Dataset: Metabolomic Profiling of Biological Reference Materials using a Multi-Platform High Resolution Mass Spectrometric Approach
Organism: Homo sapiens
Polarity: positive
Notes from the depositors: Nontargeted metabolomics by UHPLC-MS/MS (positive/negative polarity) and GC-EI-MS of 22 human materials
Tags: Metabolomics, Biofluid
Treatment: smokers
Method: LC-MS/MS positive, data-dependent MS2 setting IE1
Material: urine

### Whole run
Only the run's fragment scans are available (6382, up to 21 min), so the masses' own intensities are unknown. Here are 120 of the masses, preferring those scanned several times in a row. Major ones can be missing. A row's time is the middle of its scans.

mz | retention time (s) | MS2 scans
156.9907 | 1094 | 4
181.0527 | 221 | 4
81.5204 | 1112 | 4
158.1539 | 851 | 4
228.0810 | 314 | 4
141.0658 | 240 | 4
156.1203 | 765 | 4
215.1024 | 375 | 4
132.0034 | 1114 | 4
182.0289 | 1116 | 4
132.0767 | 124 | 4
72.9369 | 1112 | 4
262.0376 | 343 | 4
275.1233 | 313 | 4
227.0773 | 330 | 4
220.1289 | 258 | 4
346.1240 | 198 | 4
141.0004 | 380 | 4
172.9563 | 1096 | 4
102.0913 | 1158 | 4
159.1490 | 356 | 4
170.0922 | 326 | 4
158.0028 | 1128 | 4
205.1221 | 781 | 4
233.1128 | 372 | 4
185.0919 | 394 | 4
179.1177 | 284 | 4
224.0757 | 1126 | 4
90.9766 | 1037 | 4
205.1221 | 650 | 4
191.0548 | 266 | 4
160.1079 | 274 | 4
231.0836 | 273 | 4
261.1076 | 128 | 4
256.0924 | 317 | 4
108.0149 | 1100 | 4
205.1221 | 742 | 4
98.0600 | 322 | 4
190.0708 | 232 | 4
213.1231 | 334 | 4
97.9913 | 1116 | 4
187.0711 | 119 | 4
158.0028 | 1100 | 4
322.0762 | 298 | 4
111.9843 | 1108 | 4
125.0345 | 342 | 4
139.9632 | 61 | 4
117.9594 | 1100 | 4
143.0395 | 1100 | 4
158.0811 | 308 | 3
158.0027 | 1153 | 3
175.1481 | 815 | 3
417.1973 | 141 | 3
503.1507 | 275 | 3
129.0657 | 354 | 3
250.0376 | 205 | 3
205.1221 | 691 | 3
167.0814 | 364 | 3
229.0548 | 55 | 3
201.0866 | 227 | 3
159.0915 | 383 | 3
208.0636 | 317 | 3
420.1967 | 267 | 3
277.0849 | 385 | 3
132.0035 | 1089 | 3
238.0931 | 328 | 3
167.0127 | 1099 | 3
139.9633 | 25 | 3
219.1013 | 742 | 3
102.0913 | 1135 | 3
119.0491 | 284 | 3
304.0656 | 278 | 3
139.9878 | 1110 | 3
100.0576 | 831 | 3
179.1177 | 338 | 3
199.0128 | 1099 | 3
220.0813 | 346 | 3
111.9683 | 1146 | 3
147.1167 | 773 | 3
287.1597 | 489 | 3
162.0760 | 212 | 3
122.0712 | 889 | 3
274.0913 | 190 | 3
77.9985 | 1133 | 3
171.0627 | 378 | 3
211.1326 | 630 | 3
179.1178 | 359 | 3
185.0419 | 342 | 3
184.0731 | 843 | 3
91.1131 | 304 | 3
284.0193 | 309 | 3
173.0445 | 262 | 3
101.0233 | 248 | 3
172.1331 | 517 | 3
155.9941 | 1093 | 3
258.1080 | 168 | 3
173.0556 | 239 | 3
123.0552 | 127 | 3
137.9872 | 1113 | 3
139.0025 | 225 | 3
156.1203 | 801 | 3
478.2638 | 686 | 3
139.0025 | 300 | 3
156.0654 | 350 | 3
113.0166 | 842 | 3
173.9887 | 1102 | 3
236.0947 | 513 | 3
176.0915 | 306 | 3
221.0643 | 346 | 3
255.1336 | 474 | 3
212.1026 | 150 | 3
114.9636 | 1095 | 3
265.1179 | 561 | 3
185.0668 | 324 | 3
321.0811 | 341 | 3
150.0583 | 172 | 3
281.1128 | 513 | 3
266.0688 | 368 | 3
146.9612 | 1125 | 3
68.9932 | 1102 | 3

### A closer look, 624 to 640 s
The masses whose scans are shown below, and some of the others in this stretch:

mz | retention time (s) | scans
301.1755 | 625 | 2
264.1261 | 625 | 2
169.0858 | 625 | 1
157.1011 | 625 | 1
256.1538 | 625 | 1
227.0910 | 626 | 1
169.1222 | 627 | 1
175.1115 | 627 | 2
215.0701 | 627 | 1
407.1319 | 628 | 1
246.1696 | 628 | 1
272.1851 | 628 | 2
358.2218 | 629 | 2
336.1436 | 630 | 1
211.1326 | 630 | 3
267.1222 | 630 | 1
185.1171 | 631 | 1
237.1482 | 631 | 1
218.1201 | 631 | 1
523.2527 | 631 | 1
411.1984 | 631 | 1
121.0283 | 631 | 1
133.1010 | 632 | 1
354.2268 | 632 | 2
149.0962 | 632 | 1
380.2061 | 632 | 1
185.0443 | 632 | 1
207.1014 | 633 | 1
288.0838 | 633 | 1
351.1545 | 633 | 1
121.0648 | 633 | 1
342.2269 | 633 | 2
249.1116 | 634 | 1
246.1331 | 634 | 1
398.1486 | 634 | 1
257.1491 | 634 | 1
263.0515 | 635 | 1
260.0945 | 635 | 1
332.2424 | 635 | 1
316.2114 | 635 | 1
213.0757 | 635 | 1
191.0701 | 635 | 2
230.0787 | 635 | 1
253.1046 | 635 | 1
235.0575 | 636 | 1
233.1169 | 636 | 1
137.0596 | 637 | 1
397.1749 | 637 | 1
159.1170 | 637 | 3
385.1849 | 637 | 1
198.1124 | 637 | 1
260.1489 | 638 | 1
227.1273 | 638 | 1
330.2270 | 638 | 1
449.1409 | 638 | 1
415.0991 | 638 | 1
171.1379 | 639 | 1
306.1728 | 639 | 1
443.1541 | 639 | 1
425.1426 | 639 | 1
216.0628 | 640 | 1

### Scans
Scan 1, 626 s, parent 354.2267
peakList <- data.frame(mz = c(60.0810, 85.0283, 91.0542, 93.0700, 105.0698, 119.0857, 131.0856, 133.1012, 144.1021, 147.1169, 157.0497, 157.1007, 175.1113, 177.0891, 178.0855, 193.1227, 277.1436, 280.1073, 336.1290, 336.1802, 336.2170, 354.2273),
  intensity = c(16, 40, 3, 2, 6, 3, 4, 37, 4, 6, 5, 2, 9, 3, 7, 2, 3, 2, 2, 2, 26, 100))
Lipid: CAR 12:3;O (C19H31NO5, [M+H]+).
Peak assignments:
  354.2273 C19H32NO5+ precursor
  336.2170 C19H30NO4+ loss of H2O
  277.1436 C16H21O4+
  193.1227 C12H17O2+ loss of C7H15NO3
  178.0855 C10H12NO2+ loss of C9H20O3
  175.1113 C12H15O+ loss of C7H17NO4
  157.1007 C12H13+
  157.0497 C7H9O4+ loss of C12H23NO
  147.1169 C11H15+
  144.1021 C7H14NO2+
  133.1012 C10H13+
  131.0856 C10H11+
  119.0857 C9H11+
  105.0698 C8H9+
  93.0700 C7H9+
  91.0542 C7H7+
  85.0283 C4H5O2+
  60.0810 C3H10N+

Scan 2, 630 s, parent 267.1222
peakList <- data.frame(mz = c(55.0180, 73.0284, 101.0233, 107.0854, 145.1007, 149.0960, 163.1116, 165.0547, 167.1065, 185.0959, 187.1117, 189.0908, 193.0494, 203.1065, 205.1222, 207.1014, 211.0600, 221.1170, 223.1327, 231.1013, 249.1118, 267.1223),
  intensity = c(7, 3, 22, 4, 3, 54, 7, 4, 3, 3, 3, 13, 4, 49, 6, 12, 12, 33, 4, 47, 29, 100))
Best ion formula, uncertain: C14H19O5+. (p = 0.79).
Peak assignments:
  267.1223 C14H19O5+ precursor
  249.1118 C14H17O4+ loss of H2O
  231.1013 C14H15O3+ loss of 2 H2O
  223.1327 C13H19O3+ loss of CO2
  221.1170 C13H17O3+ loss of CH2O2
  211.0600 C10H11O5+ loss of C4H8
  207.1014 C12H15O3+ loss of C2H4O2
  205.1222 C13H17O2+ loss of CH2O3
  203.1065 C13H15O2+ loss of CH2O2 + H2O
  193.0494 C10H9O4+ loss of C4H10O
  189.0908 C12H13O2+ loss of C2H6O3
  187.1117 C13H15O+ loss of CH4O4
  185.0959 C13H13O+
  167.1065 C10H15O2+ loss of C4H4O3
  165.0547 C9H9O3+ loss of C5H10O2
  163.1116 C11H15O+ loss of C3H4O4
  149.0960 C10H13O+ loss of C4H6O4
  145.1007 C11H13+ loss of C3H6O5
  107.0854 C8H11+ loss of C6H8O5
  101.0233 C4H5O3+ loss of C10H14O2
  73.0284 C3H5O2+ loss of C11H14O3
  55.0180 C3H3O+

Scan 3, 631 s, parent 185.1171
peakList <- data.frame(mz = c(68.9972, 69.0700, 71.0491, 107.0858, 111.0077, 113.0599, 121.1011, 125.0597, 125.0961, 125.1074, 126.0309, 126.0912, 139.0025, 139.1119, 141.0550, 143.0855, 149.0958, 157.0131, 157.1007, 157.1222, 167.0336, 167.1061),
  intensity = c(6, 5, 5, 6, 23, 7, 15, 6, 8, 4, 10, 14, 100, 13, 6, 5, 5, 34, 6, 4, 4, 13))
Ion formula C10H17O3+; adduct and structure open. A better scan would help confirm this. Much of the strong signal is not assigned to this ion.

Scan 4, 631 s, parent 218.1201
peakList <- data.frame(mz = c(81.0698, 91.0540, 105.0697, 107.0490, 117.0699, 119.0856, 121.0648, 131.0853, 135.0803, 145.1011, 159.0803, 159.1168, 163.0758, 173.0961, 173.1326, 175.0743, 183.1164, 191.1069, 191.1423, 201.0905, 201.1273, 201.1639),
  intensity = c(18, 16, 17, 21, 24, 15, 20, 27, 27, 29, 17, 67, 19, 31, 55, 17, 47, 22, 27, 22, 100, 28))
Low-mass fragments fit 81.0698 C6H9+. No confident formula. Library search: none.

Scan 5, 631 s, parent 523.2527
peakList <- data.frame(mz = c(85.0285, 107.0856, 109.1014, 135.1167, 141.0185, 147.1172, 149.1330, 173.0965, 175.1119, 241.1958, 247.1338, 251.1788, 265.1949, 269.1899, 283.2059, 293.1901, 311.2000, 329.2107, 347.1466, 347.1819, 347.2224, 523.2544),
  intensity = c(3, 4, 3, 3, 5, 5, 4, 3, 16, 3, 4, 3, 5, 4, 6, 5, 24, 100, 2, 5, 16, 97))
Ion C27H39O10+, likely [M+H]+ of C27H38O10; structure open. (p = 0.88). Class: Steroids and steroid derivatives.
Peak assignments:
  523.2544 C27H39O10+ precursor
  347.2224 C21H31O4+ loss of C6H8O6
  329.2107 C21H29O3+ loss of C6H10O7
  311.2000 C21H27O2+
  293.1901 C21H25O+
  283.2059 C20H27O+
  269.1899 C19H25O+
  265.1949 C20H25+
  175.1119 C12H15O+
  147.1172 C11H15+
  141.0185 C6H5O4+

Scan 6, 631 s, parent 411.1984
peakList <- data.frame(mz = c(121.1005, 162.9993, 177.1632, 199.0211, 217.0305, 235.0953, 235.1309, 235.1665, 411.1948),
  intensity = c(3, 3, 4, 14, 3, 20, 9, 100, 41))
Ion C19H32NaO8+, likely [M+Na]+ of C19H32O8; structure open. (p = 0.94).
Peak assignments:
  411.1948 C19H32NaO8+ precursor
  235.1665 C13H24NaO2+ loss of C6H8O6
  235.1309 C12H20NaO3+ loss of C7H12O5
  199.0211 C6H8NaO6+
  177.1632 C13H21+

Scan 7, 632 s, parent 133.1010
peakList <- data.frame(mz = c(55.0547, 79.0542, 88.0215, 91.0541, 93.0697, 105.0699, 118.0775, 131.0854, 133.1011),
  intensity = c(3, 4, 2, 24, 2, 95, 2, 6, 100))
Ion formula C10H13+; adduct and structure open. (p = 1.00).
Peak assignments:
  133.1011 C10H13+ precursor
  105.0699 C8H9+ loss of C2H4
  91.0541 C7H7+ loss of C3H6
  79.0542 C6H7+ loss of C4H6

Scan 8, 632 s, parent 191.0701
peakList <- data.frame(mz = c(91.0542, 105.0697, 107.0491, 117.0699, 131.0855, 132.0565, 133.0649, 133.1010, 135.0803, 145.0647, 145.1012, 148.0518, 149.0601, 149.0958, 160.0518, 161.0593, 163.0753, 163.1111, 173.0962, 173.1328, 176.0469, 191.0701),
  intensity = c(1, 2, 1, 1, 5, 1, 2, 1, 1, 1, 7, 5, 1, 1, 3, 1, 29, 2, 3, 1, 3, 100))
Ion formula C11H11O3+; adduct and structure open. (p = 1.00).
Peak assignments:
  191.0701 C11H11O3+ precursor
  176.0469 C10H8O3+•
  163.0753 C10H11O2+ loss of CO
  148.0518 C9H8O2+•
  135.0803 C9H11O+ loss of C2O2
  133.0649 C9H9O+ loss of C2H2O2
  107.0491 C7H7O+ loss of C4H4O2
  105.0697 C8H9+ loss of C3H2O3
  91.0542 C7H7+ loss of C4H4O3

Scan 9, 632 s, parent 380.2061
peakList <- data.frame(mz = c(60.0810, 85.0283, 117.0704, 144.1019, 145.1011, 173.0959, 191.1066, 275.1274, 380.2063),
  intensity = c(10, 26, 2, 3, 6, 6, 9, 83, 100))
Ion formula C20H30NO6+; adduct and structure open. (p = 1.00). Class: Fatty Acyls.
Peak assignments:
  380.2063 C20H30NO6+ precursor
  275.1274 C16H19O4+ loss of C4H11NO2
  191.1066 C12H15O2+ loss of C8H15NO4
  173.0959 C12H13O+
  145.1011 C11H13+
  85.0283 C4H5O2+
  60.0810 C3H10N+

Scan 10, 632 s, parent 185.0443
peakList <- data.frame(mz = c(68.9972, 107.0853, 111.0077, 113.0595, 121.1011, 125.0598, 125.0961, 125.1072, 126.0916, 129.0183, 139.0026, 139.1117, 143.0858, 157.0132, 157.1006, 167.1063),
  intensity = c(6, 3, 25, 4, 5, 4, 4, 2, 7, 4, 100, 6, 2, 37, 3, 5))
Ion formula C8H9O5+; adduct and structure open. (p = 1.00).
Peak assignments:
  157.0132 C6H5O5+ loss of C2H4
  129.0183 C5H5O4+ loss of C3H4O
  111.0077 C5H3O3+ loss of C3H6O2
  68.9972 C3HO2+ loss of C5H8O3
Ranked candidates:
  0.25 3-ethoxycarbonylpent-2-enedioic acid, CCOC(=O)C(=CC(=O)O)CC(=O)O as [M+H-H2O]+
  0.18 ethyl 2-(2,5-dioxofuran-3-yl)acetate, CCOC(=O)CC1=CC(=O)OC1=O as [M+H]+
  0.13 Ethyl aconitate, CCOC(=O)C=C(CC(=O)O)C(=O)O as [M+H-H2O]+
  0.04 ethyl (2E)-2-(4-hydroxy-5-oxofuran-2-ylidene)acetate, CCOC(=O)C=C1C=C(O)C(=O)O1 as [M+H]+
  0.40 other

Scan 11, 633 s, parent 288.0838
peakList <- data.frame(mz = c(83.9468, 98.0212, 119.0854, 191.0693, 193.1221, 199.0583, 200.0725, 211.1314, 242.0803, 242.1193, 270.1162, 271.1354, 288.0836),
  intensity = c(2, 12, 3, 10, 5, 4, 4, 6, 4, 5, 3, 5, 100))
Ion formula C13H15NNaO5+; adduct and structure open. A better scan would help confirm this.

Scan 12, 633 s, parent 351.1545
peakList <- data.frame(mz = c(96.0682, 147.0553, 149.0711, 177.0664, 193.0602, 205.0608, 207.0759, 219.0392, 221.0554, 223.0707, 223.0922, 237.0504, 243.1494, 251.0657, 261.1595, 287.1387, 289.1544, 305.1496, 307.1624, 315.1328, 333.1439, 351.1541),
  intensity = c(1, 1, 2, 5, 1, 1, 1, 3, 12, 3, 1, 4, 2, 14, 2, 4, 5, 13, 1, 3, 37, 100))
Ion formula C17H23N2O6+; adduct and structure open. (p = 0.98).
Peak assignments:
  351.1541 C17H23N2O6+ precursor
  333.1439 C17H21N2O5+ loss of H2O
  315.1328 C17H19N2O4+ loss of 2 H2O
  305.1496 C16H21N2O4+ loss of CH2O2
  289.1544 C16H21N2O3+ loss of CH2O3
  287.1387 C16H19N2O3+ loss of CH2O2 + H2O
  261.1595 C15H21N2O2+ loss of C2H2O4
  251.0657 C11H11N2O5+ loss of C6H12O
  243.1494 C15H19N2O+ loss of C2H4O5
  237.0504 C10H9N2O5+ loss of C7H14O
  223.0707 C10H11N2O4+ loss of C7H12O2
  221.0554 C10H9N2O4+ loss of C7H14O2
  219.0392 C10H7N2O4+ loss of C7H16O2
  177.0664 C9H9N2O2+ loss of C8H14O4
  149.0711 C8H9N2O+

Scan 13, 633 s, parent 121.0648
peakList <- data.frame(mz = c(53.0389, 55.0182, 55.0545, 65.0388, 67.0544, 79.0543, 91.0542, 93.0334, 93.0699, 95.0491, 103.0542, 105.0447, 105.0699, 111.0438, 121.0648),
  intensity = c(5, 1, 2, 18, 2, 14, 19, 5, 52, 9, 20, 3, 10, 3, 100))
Ion formula C8H9O+; adduct and structure open. (p = 1.00). Class: Benzene and substituted derivatives.
Peak assignments:
  121.0648 C8H9O+ precursor
  103.0542 C8H7+ loss of H2O
  95.0491 C6H7O+ loss of C2H2
  93.0699 C7H9+ loss of CO
  93.0334 C6H5O+ loss of C2H4
  91.0542 C7H7+ loss of CH2O
  79.0543 C6H7+ loss of C2H2O
  67.0544 C5H7+ loss of C3H2O
  65.0388 C5H5+ loss of C3H4O
  53.0389 C4H5+ loss of C4H4O

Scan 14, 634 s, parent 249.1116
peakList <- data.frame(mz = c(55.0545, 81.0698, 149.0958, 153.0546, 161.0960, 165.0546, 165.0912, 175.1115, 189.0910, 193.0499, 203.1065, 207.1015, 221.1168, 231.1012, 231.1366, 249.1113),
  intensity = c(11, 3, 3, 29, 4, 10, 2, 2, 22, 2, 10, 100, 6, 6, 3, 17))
Ion formula C14H17O4+; adduct and structure open. (p = 1.00).
Peak assignments:
  249.1113 C14H17O4+ precursor
  231.1012 C14H15O3+ loss of H2O
  221.1168 C13H17O3+ loss of CO
  207.1015 C12H15O3+ loss of C2H2O
  203.1065 C13H15O2+ loss of CH2O2
  189.0910 C12H13O2+ loss of C2H4O2
  165.0546 C9H9O3+ loss of C5H8O
  161.0960 C11H13O+ loss of C3H4O3
  153.0546 C8H9O3+ loss of C6H8O
  55.0545 C4H7+ loss of C10H10O4

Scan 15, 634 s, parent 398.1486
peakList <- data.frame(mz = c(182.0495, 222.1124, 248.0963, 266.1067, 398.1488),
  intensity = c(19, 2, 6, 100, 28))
[M+H]+ of C16H23N5O5S, probably 2-Methylthioribosyl-trans-zeatin, CSc1nc(NCC=C(C)CO)c2ncn(C3OC(CO)C(O)C3O)c2n1. (p = 0.71).
Peak assignments:
  398.1488 C16H24N5O5S+ precursor
  266.1067 C11H16N5OS+ loss of C5H8O4
  248.0963 C11H14N5S+ loss of C5H10O5
  182.0495 C6H8N5S+
Ranked candidates for C16H23N5O5S [M+H]+:
  0.71 2-Methylthioribosyl-trans-zeatin, CSc1nc(NCC=C(C)CO)c2ncn(C3OC(CO)C(O)C3O)c2n1
  0.29 other

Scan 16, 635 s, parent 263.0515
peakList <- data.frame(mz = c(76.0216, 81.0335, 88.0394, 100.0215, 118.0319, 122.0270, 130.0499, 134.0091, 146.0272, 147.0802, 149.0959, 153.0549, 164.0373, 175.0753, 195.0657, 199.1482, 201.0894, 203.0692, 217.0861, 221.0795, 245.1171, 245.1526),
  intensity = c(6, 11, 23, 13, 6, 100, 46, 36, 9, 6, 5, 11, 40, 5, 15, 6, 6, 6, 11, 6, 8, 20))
Mass differences fit C5H7NO3 to 134.0091. Candidate ion formulas, none certain: C9H15N2O3S2+, score 0.61. The first would be C9H14N2O3S2 as [M+H]+. Assuming C9H15N2O3S2+: fragments: 164.0373 C5H10NO3S+, 153.0549 C8H9O3+, 146.0272 C5H8NO2S+, 134.0091 C4H8NS2+, 130.0499 C5H8NO3+, 122.0270 C3H8NO2S+, 118.0319 C4H8NOS+, 100.0215 C4H6NS+, 88.0394 C3H6NO2+, 81.0335 C5H5O+, 76.0216 C2H6NS+. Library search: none.

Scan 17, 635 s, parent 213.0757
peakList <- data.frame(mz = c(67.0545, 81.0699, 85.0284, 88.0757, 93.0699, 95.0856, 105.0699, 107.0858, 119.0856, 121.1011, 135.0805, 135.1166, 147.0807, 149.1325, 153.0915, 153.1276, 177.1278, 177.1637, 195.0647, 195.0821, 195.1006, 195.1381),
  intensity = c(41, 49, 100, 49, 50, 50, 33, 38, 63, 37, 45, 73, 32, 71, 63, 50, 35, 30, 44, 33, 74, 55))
Best ion formula, uncertain: C10H13O5+. (p = 0.63).
Peak assignments:
  195.0647 C10H11O4+ loss of H2O
  135.0805 C9H11O+ loss of CH2O4
  107.0858 C8H11+ loss of C2H2O5
  105.0699 C8H9+ loss of C2H4O5
  95.0856 C7H11+ loss of C3H2O5
  93.0699 C7H9+ loss of C3H4O5
  85.0284 C4H5O2+ loss of C6H8O3
  81.0699 C6H9+ loss of C4H4O5
  67.0545 C5H7+ loss of C5H6O5

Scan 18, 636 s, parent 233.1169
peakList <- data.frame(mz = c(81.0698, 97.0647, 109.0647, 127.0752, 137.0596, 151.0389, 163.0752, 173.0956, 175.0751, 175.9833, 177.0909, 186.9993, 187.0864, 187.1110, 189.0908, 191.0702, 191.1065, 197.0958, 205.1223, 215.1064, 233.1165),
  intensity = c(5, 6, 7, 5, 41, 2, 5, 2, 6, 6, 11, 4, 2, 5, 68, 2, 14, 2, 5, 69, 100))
Ion formula C14H17O3+; adduct and structure open. (p = 1.00).
Peak assignments:
  233.1165 C14H17O3+ precursor
  215.1064 C14H15O2+ loss of H2O
  205.1223 C13H17O2+ loss of CO
  191.1065 C12H15O2+ loss of C2H2O
  189.0908 C12H13O2+ loss of C2H4O
  187.1110 C13H15O+ loss of CH2O2
  177.0909 C11H13O2+ loss of C3H4O
  175.0751 C11H11O2+ loss of C3H6O
  163.0752 C10H11O2+ loss of C4H6O
  137.0596 C8H9O2+ loss of C6H8O
  127.0752 C7H11O2+ loss of C7H6O
  109.0647 C7H9O+ loss of C7H8O2
  97.0647 C6H9O+ loss of C8H8O2
  81.0698 C6H9+ loss of C8H8O3

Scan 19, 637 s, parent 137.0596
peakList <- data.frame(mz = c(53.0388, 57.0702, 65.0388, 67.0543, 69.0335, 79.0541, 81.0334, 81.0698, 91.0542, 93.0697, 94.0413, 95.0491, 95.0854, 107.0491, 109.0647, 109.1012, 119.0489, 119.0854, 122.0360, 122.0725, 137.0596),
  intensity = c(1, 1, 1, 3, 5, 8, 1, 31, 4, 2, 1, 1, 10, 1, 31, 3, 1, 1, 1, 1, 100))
Ion formula C8H9O2+; adduct and structure open. (p = 1.00).
Peak assignments:
  137.0596 C8H9O2+ precursor
  119.0489 C8H7O+ loss of H2O
  109.0647 C7H9O+ loss of CO
  93.0697 C7H9+ loss of CO2
  91.0542 C7H7+ loss of CH2O2
  81.0698 C6H9+ loss of C2O2
  79.0541 C6H7+ loss of C2H2O2
  69.0335 C4H5O+ loss of C4H4O
  67.0543 C5H7+ loss of C3H2O2

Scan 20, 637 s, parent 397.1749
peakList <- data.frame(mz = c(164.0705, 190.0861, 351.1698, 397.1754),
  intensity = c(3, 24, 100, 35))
Benazeprilat, O=C(O)CN1C(=O)C(NC(CCc2ccccc2)C(=O)O)CCc2ccccc21 or a close isomer (C22H24N2O5, [M+H]+). (p = 0.97). Class: Carboxylic acids and derivatives.
Peak assignments:
  397.1754 C22H25N2O5+ precursor
  351.1698 C21H23N2O3+ loss of CH2O2
  190.0861 C11H12NO2+

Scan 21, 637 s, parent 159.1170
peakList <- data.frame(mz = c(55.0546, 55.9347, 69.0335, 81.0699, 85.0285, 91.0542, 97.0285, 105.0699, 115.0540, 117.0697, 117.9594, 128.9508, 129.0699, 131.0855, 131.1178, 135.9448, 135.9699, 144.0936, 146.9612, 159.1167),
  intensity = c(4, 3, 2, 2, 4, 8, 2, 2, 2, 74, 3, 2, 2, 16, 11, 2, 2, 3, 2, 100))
Ion formula C12H15+; adduct and structure open. Possibly formed in the source. (p = 0.99).
Peak assignments:
  159.1167 C12H15+ precursor
  131.0855 C10H11+ loss of C2H4
  117.0697 C9H9+ loss of C3H6
  91.0542 C7H7+ loss of C5H8
  55.0546 C4H7+ loss of C8H8

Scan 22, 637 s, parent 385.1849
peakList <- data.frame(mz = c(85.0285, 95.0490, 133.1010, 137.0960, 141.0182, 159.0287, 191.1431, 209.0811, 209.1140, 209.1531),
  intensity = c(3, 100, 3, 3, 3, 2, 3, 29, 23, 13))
Mass differences fit C6H8O6 to 209.1531. Candidate ion formulas, none certain: C19H29O8+, score 0.85. The first would be C19H28O8 as [M+H]+. Assuming C19H29O8+: peaks explained: 209.1531 C13H21O2+, 209.0811 C11H13O4+, 95.0490 C6H7O+. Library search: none.

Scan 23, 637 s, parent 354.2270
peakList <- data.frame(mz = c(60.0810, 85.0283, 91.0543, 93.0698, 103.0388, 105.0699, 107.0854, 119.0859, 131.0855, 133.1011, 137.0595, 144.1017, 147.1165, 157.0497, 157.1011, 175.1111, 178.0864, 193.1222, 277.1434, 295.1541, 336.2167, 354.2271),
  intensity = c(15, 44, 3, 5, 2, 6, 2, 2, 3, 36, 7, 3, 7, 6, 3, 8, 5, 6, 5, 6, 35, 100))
Level 3: CAR 12:3;O | C19H31NO5 | [M+H]+. Only the carbons, unsaturation and extra oxygens of the chain are known.
Peak assignments:
  354.2271 C19H32NO5+ precursor
  336.2167 C19H30NO4+ loss of H2O
  295.1541 C16H23O5+ loss of C3H9N
  277.1434 C16H21O4+
  193.1222 C12H17O2+ loss of C7H15NO3
  178.0864 C10H12NO2+ loss of C9H20O3
  175.1111 C12H15O+ loss of C7H17NO4
  157.1011 C12H13+
  157.0497 C7H9O4+ loss of C12H23NO
  147.1165 C11H15+
  144.1017 C7H14NO2+
  137.0595 C8H9O2+
  133.1011 C10H13+
  131.0855 C10H11+
  119.0859 C9H11+
  107.0854 C8H11+
  105.0699 C8H9+
  103.0388 C4H7O3+
  93.0698 C7H9+
  91.0543 C7H7+
  85.0283 C4H5O2+
  60.0810 C3H10N+

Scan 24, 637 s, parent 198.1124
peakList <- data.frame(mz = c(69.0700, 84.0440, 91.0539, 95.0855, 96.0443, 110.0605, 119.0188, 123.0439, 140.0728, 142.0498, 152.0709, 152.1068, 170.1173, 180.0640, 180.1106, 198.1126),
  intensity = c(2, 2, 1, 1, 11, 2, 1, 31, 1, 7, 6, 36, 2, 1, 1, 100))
Ion formula C10H16NO3+; adduct and structure open. (p = 0.99).
Peak assignments:
  198.1126 C10H16NO3+ precursor
  170.1173 C9H16NO2+ loss of CO
  152.1068 C9H14NO+ loss of CH2O2
  152.0709 C8H10NO2+ loss of C2H6O
  142.0498 C6H8NO3+ loss of C4H8
  123.0439 C7H7O2+ loss of C3H9NO
  110.0605 C6H8NO+ loss of C4H8O2
  96.0443 C5H6NO+ loss of C5H10O2
  84.0440 C4H6NO+ loss of C6H10O2
  69.0700 C5H9+ loss of C5H7NO3

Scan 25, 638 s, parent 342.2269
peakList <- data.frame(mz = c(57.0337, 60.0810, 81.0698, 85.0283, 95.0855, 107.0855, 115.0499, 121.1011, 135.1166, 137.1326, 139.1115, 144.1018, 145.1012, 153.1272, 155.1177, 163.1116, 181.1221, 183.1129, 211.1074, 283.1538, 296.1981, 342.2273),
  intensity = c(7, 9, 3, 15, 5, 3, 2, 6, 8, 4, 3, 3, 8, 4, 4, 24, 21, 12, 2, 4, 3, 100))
Level 3: CAR 11:2;O | C18H31NO5 | [M+H]+.
Peak assignments:
  342.2273 C18H32NO5+ precursor
  296.1981 C17H28O4+•
  283.1538 C15H23O5+ loss of C3H9N
  181.1221 C11H17O2+ loss of C7H15NO3
  163.1116 C11H15O+ loss of C7H17NO4
  153.1272 C10H17O+ loss of C8H15NO4
  145.1012 C11H13+
  144.1018 C7H14NO2+ loss of C11H18O3
  139.1115 C9H15O+
  137.1326 C10H17+
  135.1166 C10H15+
  121.1011 C9H13+
  107.0855 C8H11+
  95.0855 C7H11+
  85.0283 C4H5O2+
  81.0698 C6H9+
  60.0810 C3H10N+
  57.0337 C3H5O+

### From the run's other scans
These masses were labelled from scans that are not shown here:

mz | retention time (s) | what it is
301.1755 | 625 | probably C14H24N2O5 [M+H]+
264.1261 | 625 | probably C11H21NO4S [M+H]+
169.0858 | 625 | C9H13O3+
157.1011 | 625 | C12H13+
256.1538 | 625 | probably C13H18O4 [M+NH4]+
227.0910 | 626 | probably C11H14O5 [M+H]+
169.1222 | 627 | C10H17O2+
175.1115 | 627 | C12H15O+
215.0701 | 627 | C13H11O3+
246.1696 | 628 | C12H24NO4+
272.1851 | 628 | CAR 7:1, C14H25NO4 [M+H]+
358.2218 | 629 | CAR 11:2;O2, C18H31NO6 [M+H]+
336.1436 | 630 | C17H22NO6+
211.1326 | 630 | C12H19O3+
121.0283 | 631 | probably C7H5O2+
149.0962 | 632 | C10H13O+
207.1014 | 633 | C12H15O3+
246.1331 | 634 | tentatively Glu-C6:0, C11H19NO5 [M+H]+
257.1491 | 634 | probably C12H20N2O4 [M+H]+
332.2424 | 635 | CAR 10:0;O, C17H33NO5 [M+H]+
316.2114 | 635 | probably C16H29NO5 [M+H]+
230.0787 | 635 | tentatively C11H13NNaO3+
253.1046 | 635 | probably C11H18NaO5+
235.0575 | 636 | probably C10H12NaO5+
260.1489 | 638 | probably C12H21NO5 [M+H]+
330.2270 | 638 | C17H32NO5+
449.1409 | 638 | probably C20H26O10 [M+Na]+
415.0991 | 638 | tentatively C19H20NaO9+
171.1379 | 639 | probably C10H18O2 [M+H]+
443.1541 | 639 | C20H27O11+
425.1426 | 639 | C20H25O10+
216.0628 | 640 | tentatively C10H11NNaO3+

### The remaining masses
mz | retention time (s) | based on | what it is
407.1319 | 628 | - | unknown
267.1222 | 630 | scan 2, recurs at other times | tentatively C14H19O5+ (perhaps background, or a peak's tail)
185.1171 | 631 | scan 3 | probably C10H17O3+ (the spectrum may be mixed)
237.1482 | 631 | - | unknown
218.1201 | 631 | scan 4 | unknown
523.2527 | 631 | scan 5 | probably C27H38O10 [M+H]+
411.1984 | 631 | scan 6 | probably C19H32O8 [M+Na]+
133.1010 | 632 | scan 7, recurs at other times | C10H13+ (perhaps background, or a peak's tail)
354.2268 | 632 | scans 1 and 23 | CAR 12:3;O, C19H31NO5 [M+H]+
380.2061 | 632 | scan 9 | C20H30NO6+
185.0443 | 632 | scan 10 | C8H9O5+
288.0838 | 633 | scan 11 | probably C13H15NNaO5+
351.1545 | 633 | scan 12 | C17H23N2O6+
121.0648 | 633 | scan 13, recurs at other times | C8H9O+ (perhaps background, or a peak's tail)
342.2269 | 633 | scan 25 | CAR 11:2;O, C18H31NO5 [M+H]+
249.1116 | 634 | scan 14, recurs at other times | C14H17O4+ (perhaps background, or a peak's tail)
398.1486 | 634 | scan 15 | likely 2-Methylthioribosyl-trans-zeatin, C16H23N5O5S [M+H]+
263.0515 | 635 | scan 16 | unknown
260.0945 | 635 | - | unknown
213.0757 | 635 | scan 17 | tentatively C10H13O5+
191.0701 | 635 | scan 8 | C11H11O3+
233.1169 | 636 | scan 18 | C14H17O3+
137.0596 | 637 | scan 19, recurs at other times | C8H9O2+ (perhaps background, or a peak's tail)
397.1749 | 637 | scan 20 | Benazeprilat or an isomer, C22H24N2O5 [M+H]+
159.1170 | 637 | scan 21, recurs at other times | C12H15+ (perhaps background, or a peak's tail)
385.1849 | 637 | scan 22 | unknown
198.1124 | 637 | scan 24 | C10H16NO3+
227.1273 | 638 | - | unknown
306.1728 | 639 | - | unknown